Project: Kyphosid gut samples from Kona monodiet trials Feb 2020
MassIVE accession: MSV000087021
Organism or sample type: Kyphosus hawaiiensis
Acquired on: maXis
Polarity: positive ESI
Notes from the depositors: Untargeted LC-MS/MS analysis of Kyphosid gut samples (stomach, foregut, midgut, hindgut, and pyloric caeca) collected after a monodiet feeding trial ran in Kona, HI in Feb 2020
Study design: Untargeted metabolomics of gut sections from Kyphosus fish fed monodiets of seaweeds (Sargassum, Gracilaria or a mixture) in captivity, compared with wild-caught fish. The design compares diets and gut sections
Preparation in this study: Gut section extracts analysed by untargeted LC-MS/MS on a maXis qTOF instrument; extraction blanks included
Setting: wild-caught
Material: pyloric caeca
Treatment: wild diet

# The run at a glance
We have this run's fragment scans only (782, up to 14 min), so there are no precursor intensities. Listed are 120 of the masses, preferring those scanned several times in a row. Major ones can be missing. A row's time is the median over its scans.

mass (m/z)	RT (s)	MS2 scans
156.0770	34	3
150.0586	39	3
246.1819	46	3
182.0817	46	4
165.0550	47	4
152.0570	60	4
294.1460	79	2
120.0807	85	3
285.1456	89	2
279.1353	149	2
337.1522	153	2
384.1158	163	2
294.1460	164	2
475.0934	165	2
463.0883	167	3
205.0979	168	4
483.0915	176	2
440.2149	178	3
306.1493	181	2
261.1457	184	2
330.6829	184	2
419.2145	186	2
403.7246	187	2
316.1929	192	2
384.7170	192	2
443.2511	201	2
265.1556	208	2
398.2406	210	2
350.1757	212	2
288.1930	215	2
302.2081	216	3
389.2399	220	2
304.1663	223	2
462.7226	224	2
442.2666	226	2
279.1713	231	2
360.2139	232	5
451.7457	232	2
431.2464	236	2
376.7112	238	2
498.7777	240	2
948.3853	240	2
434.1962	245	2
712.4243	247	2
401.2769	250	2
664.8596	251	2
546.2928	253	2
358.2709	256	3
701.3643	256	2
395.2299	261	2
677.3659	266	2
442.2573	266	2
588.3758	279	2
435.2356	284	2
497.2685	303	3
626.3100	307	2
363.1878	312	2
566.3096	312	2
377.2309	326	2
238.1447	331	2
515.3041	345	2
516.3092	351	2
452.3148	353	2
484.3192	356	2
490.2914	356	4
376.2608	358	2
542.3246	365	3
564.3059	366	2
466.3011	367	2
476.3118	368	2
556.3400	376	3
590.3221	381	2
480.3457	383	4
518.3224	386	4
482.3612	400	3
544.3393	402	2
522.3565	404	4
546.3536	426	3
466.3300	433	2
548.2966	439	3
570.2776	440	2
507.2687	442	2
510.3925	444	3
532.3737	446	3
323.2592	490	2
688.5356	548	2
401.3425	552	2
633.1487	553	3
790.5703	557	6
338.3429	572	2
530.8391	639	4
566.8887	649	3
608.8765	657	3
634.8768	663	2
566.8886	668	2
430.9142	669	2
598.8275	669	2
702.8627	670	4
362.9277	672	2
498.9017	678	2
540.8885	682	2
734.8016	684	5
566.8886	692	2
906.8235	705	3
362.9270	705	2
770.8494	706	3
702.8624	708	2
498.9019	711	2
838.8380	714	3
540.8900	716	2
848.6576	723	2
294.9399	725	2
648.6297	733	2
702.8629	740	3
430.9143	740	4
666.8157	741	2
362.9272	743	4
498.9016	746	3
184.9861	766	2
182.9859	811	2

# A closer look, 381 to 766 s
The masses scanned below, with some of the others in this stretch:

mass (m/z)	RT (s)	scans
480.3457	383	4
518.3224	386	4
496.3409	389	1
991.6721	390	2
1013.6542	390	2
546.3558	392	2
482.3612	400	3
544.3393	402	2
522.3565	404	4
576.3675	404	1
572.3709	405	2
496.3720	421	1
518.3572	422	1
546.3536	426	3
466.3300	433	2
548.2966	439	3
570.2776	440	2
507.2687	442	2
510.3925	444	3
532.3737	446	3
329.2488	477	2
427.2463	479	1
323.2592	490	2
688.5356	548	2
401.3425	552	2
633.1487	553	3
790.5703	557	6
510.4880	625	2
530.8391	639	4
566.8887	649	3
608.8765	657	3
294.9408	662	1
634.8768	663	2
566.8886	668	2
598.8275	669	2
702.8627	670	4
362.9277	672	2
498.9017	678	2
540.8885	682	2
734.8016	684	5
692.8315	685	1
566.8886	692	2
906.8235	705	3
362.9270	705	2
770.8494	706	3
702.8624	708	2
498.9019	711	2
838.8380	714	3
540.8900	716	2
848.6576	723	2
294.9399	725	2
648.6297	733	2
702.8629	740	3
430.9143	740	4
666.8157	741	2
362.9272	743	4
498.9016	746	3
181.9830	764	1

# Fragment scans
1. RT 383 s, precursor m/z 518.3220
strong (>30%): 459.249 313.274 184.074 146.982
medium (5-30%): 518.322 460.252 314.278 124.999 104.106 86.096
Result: Ion formula C24H50NNaO7P+; adduct and structure open. (p = 1.00). Likely class: Glycerophospholipids.
Peak assignments:
- 86.096 = C5H12N+
- 104.106 = C5H14NO+
- 146.982 = C2H5NaO4P+
- 313.274 = C19H37O3+
- 459.249 = C21H41NaO7P+ (C3H9N lost)
- 518.322 = C24H50NNaO7P+ precursor

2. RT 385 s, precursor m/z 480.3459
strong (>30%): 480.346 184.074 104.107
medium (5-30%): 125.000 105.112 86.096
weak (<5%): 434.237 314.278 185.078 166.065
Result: Ion formula C24H51NO6P+; adduct and structure open. (p = 1.00). Likely class: Glycerophospholipids.
Peak assignments:
- 86.096 = C5H12N+
- 104.107 = C5H14NO+
- 125.000 = C2H6O4P+
- 184.074 = C5H15NO4P+
- 480.346 = C24H51NO6P+ precursor

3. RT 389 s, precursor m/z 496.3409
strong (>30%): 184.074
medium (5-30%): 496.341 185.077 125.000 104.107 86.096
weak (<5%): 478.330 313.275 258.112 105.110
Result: Level 3: LPC 16:0 | C24H50NO7P | [M+H]+. The spectrum gives chain length, not branching or attachment site.
Peak assignments:
- 86.096 = C5H12N+
- 104.107 = C5H14NO+
- 125.000 = C2H6O4P+
- 184.074 = C5H15NO4P+
- 496.341 = C24H51NO7P+ precursor

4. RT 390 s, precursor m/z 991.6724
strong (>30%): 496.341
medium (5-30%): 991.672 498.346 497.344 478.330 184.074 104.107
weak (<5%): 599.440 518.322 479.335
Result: Elutes with scan 3, and together they fit one molecule, C24H50NO7P, as [M+H]+ there and [2M+H]+ here. The ion is then C48H101N2O14P2+.
Peak assignments:
- 104.107 = C5H14NO+
- 184.074 = C5H15NO4P+
- 991.672 = C48H101N2O14P2+ precursor

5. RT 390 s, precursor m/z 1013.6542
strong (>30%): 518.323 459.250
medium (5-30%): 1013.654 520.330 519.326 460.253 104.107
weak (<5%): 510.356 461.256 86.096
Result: Elutes with scan 3, and together they fit one molecule, C24H50NO7P, as [M+H]+ there and [2M+Na]+ here. So this ion is probably C48H100N2NaO14P2+.
Peak assignments:
- 104.107 = C5H14NO+
- 1013.654 = C48H100N2NaO14P2+ precursor

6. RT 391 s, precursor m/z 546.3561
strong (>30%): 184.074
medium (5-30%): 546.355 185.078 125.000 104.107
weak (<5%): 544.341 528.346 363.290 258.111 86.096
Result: Fragments are those of a lysophosphatidylcholine. Mass fits LPC 20:3, C28H52NO7P, as [M+H]+.
Peak assignments:
- 86.096 = C5H12N+
- 104.107 = C5H14NO+
- 125.000 = C2H6O4P+
- 184.074 = C5H15NO4P+
- 546.355 = C28H53NO7P+ precursor

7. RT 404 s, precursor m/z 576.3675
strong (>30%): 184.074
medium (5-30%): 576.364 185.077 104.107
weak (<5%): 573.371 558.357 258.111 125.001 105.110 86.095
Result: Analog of LPC 18:2; mass difference +56.0262, +C3H4O. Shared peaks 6, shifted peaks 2. Ion C29H55NO8P+, neutral C29H54NO8P.
Peak assignments:
- 86.095 = C5H12N+
- 104.107 = C5H14NO+
- 125.001 = C2H6O4P+
- 184.074 = C5H15NO4P+
- 558.357 = C29H53NO7P+ (H2O lost)
- 576.364 = C29H55NO8P+ precursor

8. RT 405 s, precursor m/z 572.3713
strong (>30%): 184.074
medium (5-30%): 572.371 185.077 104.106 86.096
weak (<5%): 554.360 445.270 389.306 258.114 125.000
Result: LPC 22:4, C30H54NO7P, [M+H]+; lysophosphatidylcholine by its class-specific fragments.
Peak assignments:
- 86.096 = C5H12N+
- 104.106 = C5H14NO+
- 125.000 = C2H6O4P+
- 184.074 = C5H15NO4P+
- 572.371 = C30H55NO7P+ precursor

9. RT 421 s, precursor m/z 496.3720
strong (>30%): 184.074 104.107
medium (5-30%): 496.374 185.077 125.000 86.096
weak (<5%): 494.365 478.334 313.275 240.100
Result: Fragments with one fitting formula: 104.107 C5H14NO+, 86.096 C5H12N+. Commonly read as 104.107 (choline), though other structures fit.

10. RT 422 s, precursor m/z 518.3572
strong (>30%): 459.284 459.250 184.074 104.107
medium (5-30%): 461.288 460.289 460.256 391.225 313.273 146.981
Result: A weak lead: LPC O-17:0, C25H54NO6P, [M+Na]+. (p = 0.57).
Peak assignments:
- 104.107 = C5H14NO+
- 146.981 = C2H5NaO4P+
- 313.273 = C19H37O3+
- 459.284 = C22H45NaO6P+ (C3H9N lost)

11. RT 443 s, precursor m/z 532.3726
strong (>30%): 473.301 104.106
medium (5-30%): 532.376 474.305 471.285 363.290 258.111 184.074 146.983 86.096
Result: C26H56NO6P, [M+Na]+: LPC O-18:0 or an isomer (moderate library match). (ether lysophosphatidylcholine).
Peak assignments:
- 86.096 = C5H12N+
- 104.106 = C5H14NO+
- 473.301 = C23H47NaO6P+ (C3H9N lost)
- 532.376 = C26H56NNaO6P+ precursor

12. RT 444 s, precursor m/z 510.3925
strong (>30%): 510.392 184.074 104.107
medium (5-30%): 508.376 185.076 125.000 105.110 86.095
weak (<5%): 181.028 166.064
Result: Comes out with scan 11, and together they fit one molecule, C26H56NO6P, as [M+Na]+ there and [M+H]+ here. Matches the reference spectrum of LPC O-18:0: C26H56NO6P, ion [M+H]+. (ether lysophosphatidylcholine).
Peak assignments:
- 86.095 = C5H12N+
- 104.107 = C5H14NO+
- 125.000 = C2H6O4P+
- 184.074 = C5H15NO4P+
- 510.392 = C26H57NO6P+ precursor

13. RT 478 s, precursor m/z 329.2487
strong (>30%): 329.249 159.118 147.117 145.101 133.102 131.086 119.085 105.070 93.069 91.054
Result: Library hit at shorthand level: FA 22:6 | C22H32O2 | [M+H]+. (fatty acid).
Peak assignments:
- 91.054 = C7H7+
- 93.069 = C7H9+
- 105.070 = C8H9+
- 119.085 = C9H11+
- 131.086 = C10H11+
- 133.102 = C10H13+
- 145.101 = C11H13+
- 147.117 = C11H15+
- 329.249 = C22H33O2+ precursor

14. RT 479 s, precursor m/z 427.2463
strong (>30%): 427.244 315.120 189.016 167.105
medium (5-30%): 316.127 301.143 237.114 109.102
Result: C24H36NaO5+; most likely C24H36O5 as [M+Na]+. No structure assigned. (p = 0.98). Likely class: Benzene and substituted derivatives.
Peak assignments:
- 167.105 = C8H16NaO2+
- 189.016 = C8H6NaO4+
- 301.143 = C18H21O4+
- 315.120 = C16H20NaO5+
- 427.244 = C24H36NaO5+ precursor
Candidates for C24H36O5 [M+Na]+, with the chance of each:
- CCCCC(CC)COC(=O)c1ccccc1C(=O)OCC(CC)CCC(C)=O (in silico) 8%
- 2-O-octanoyl 1-O-octyl benzene-1,2-dicarboxylate, CCCCCCCCOC(=O)c1ccccc1C(=O)OC(=O)CCCCCCC 5%
- not listed 87%

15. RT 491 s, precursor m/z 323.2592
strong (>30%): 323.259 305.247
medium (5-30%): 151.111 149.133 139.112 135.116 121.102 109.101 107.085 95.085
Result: C20H35O3+; most likely C20H34O3 as [M+H]+. No structure assigned. (p = 0.98).
Peak assignments:
- 95.085 = C7H11+
- 107.085 = C8H11+
- 109.101 = C8H13+
- 121.102 = C9H13+
- 135.116 = C10H15+
- 139.112 = C9H15O+
- 149.133 = C11H17+
- 151.111 = C10H15O+
- 305.247 = C20H33O2+ (H2O lost)
- 323.259 = C20H35O3+ precursor
Candidates for C20H34O3 [M+H]+, with the chance of each:
- CCCc1oc(CCCCCCCCCCC(=O)O)c(C)c1C 47%
- CC1=C(CCC(C)CCCC(C)CC(=O)O)C(C)(C)CCC1=O 4%
- not listed 49%

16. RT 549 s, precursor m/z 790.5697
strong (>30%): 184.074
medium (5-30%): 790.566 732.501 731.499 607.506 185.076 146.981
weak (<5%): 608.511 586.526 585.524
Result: Tentative composition C44H82NNaO7P+. (p = 0.69). Likely class: Glycerophospholipids. A better scan would help confirm this.
Peak assignments:
- 146.981 = C2H5NaO4P+
- 731.499 = C41H73NaO7P+ (C3H9N lost)
- 732.501 = C41H74NaO7P+•
- 790.566 = C44H82NNaO7P+ precursor

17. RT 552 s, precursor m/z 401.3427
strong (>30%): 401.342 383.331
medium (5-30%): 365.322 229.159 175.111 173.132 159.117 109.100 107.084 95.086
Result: C27H45O2+; most likely C27H44O2 as [M+H]+. No structure assigned. (p = 0.94). Likely class: Steroids and steroid derivatives.
Peak assignments:
- 95.086 = C7H11+
- 159.117 = C12H15+
- 173.132 = C13H17+
- 175.111 = C12H15O+
- 229.159 = C16H21O+
- 383.331 = C27H43O+ (H2O lost)
- 401.342 = C27H45O2+ precursor

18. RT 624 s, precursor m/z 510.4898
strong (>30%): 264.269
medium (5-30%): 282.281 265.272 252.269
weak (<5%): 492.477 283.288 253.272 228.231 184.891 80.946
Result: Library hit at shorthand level: Cer 18:1;O2/14:0 | C32H63NO3 | [M+H]+. Belongs to ceramide.
Peak assignments:
- 228.231 = C14H30NO+
- 252.269 = C17H34N+
- 264.269 = C18H34N+
- 492.477 = C32H62NO2+ (H2O lost)

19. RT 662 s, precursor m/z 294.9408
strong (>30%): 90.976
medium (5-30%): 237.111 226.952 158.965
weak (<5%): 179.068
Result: Reads as salt cluster ion. (p = 0.80)

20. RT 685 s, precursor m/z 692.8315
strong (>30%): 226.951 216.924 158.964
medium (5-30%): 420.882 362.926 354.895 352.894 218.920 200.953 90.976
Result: Reads as inorganic or metal-containing ion. (p = 0.80)

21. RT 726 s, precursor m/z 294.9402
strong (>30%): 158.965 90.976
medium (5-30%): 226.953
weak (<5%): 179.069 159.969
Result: Reads as salt cluster ion. (p = 0.80)

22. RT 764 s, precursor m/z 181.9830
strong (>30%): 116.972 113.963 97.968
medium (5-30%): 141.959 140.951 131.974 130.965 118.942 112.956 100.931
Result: Reads as inorganic or metal-containing ion. (p = 0.80)

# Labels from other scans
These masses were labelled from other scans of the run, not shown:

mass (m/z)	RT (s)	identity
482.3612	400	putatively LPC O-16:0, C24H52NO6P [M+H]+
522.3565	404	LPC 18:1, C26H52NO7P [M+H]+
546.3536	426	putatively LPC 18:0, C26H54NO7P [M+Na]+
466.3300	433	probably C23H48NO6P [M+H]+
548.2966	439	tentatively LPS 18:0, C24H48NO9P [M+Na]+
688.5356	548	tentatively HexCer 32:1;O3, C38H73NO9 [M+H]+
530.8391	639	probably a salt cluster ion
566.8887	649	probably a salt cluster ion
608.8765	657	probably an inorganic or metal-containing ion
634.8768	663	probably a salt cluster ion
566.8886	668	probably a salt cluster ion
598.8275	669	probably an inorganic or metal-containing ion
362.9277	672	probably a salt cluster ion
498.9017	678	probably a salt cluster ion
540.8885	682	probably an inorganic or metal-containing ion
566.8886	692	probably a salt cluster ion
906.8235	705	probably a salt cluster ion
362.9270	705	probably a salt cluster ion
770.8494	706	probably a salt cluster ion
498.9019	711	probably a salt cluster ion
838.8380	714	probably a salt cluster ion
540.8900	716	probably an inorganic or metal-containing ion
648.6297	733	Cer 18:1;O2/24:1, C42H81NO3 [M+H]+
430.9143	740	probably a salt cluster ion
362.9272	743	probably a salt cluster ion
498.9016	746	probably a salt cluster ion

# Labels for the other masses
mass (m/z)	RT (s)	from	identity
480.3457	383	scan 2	C24H51NO6P+
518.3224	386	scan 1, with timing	probably [M+Na]+ of the molecule that gives 496.3409 (LPC 16:0)
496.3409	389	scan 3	LPC 16:0, C24H50NO7P [M+H]+
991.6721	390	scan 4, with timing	probably [2M+H]+ of the molecule that gives 496.3409 (LPC 16:0)
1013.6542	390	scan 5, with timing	probably [2M+Na]+ of the molecule that gives 496.3409 (LPC 16:0)
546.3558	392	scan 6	LPC 20:3, C28H52NO7P [M+H]+
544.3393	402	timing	probably [M+Na]+ of the molecule that gives 522.3565 (LPC 18:1)
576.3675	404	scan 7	C29H55NO8P+
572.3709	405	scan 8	LPC 22:4, C30H54NO7P [M+H]+
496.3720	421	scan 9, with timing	probably [M+H]+ of the molecule that gives 518.3572 (tentatively LPC O-17:0)
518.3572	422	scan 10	tentatively LPC O-17:0, C25H54NO6P [M+Na]+
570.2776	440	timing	probably [M+2Na-H]+ of the molecule that gives 548.2966 (tentatively LPS 18:0)
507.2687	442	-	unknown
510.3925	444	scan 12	putatively LPC O-18:0, C26H56NO6P [M+H]+
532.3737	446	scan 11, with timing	probably [M+Na]+ of the molecule that gives 510.3925 (putatively LPC O-18:0)
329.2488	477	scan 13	putatively FA 22:6, C22H32O2 [M+H]+
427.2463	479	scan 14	probably C24H36O5 [M+Na]+
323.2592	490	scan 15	probably C20H34O3 [M+H]+
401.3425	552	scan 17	probably C27H44O2 [M+H]+
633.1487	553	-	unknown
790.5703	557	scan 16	tentatively C44H82NNaO7P+
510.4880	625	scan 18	putatively Cer 18:1;O2/14:0, C32H63NO3 [M+H]+
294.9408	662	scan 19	probably a salt cluster ion
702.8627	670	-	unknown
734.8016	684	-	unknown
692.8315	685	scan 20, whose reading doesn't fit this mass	unknown
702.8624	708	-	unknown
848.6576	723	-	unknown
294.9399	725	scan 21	probably a salt cluster ion
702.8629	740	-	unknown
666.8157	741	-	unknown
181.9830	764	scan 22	probably an inorganic or metal-containing ion

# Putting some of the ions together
- At 389 s, 4 masses probably come from one molecule, LPC 16:0 (C24H50NO7P): 496.3409 [M+H]+, 518.3224 [M+Na]+, 991.6721 [2M+H]+ and 1013.6542 [2M+Na]+.
- At 404 s, 2 masses probably come from one molecule, LPC 18:1 (C26H52NO7P): 522.3565 [M+H]+ and 544.3393 [M+Na]+.
- At 422 s, 2 masses probably come from one molecule, tentatively LPC O-17:0 (C25H54NO6P): 518.3572 [M+Na]+ and 496.3720 [M+H]+.
- At 439 s, 2 masses probably come from one molecule, tentatively LPS 18:0 (C24H48NO9P): 548.2966 [M+Na]+ and 570.2776 [M+2Na-H]+.
- At 444 s, 2 masses probably come from one molecule, putatively LPC O-18:0 (C26H56NO6P): 510.3925 [M+H]+ and 532.3737 [M+Na]+.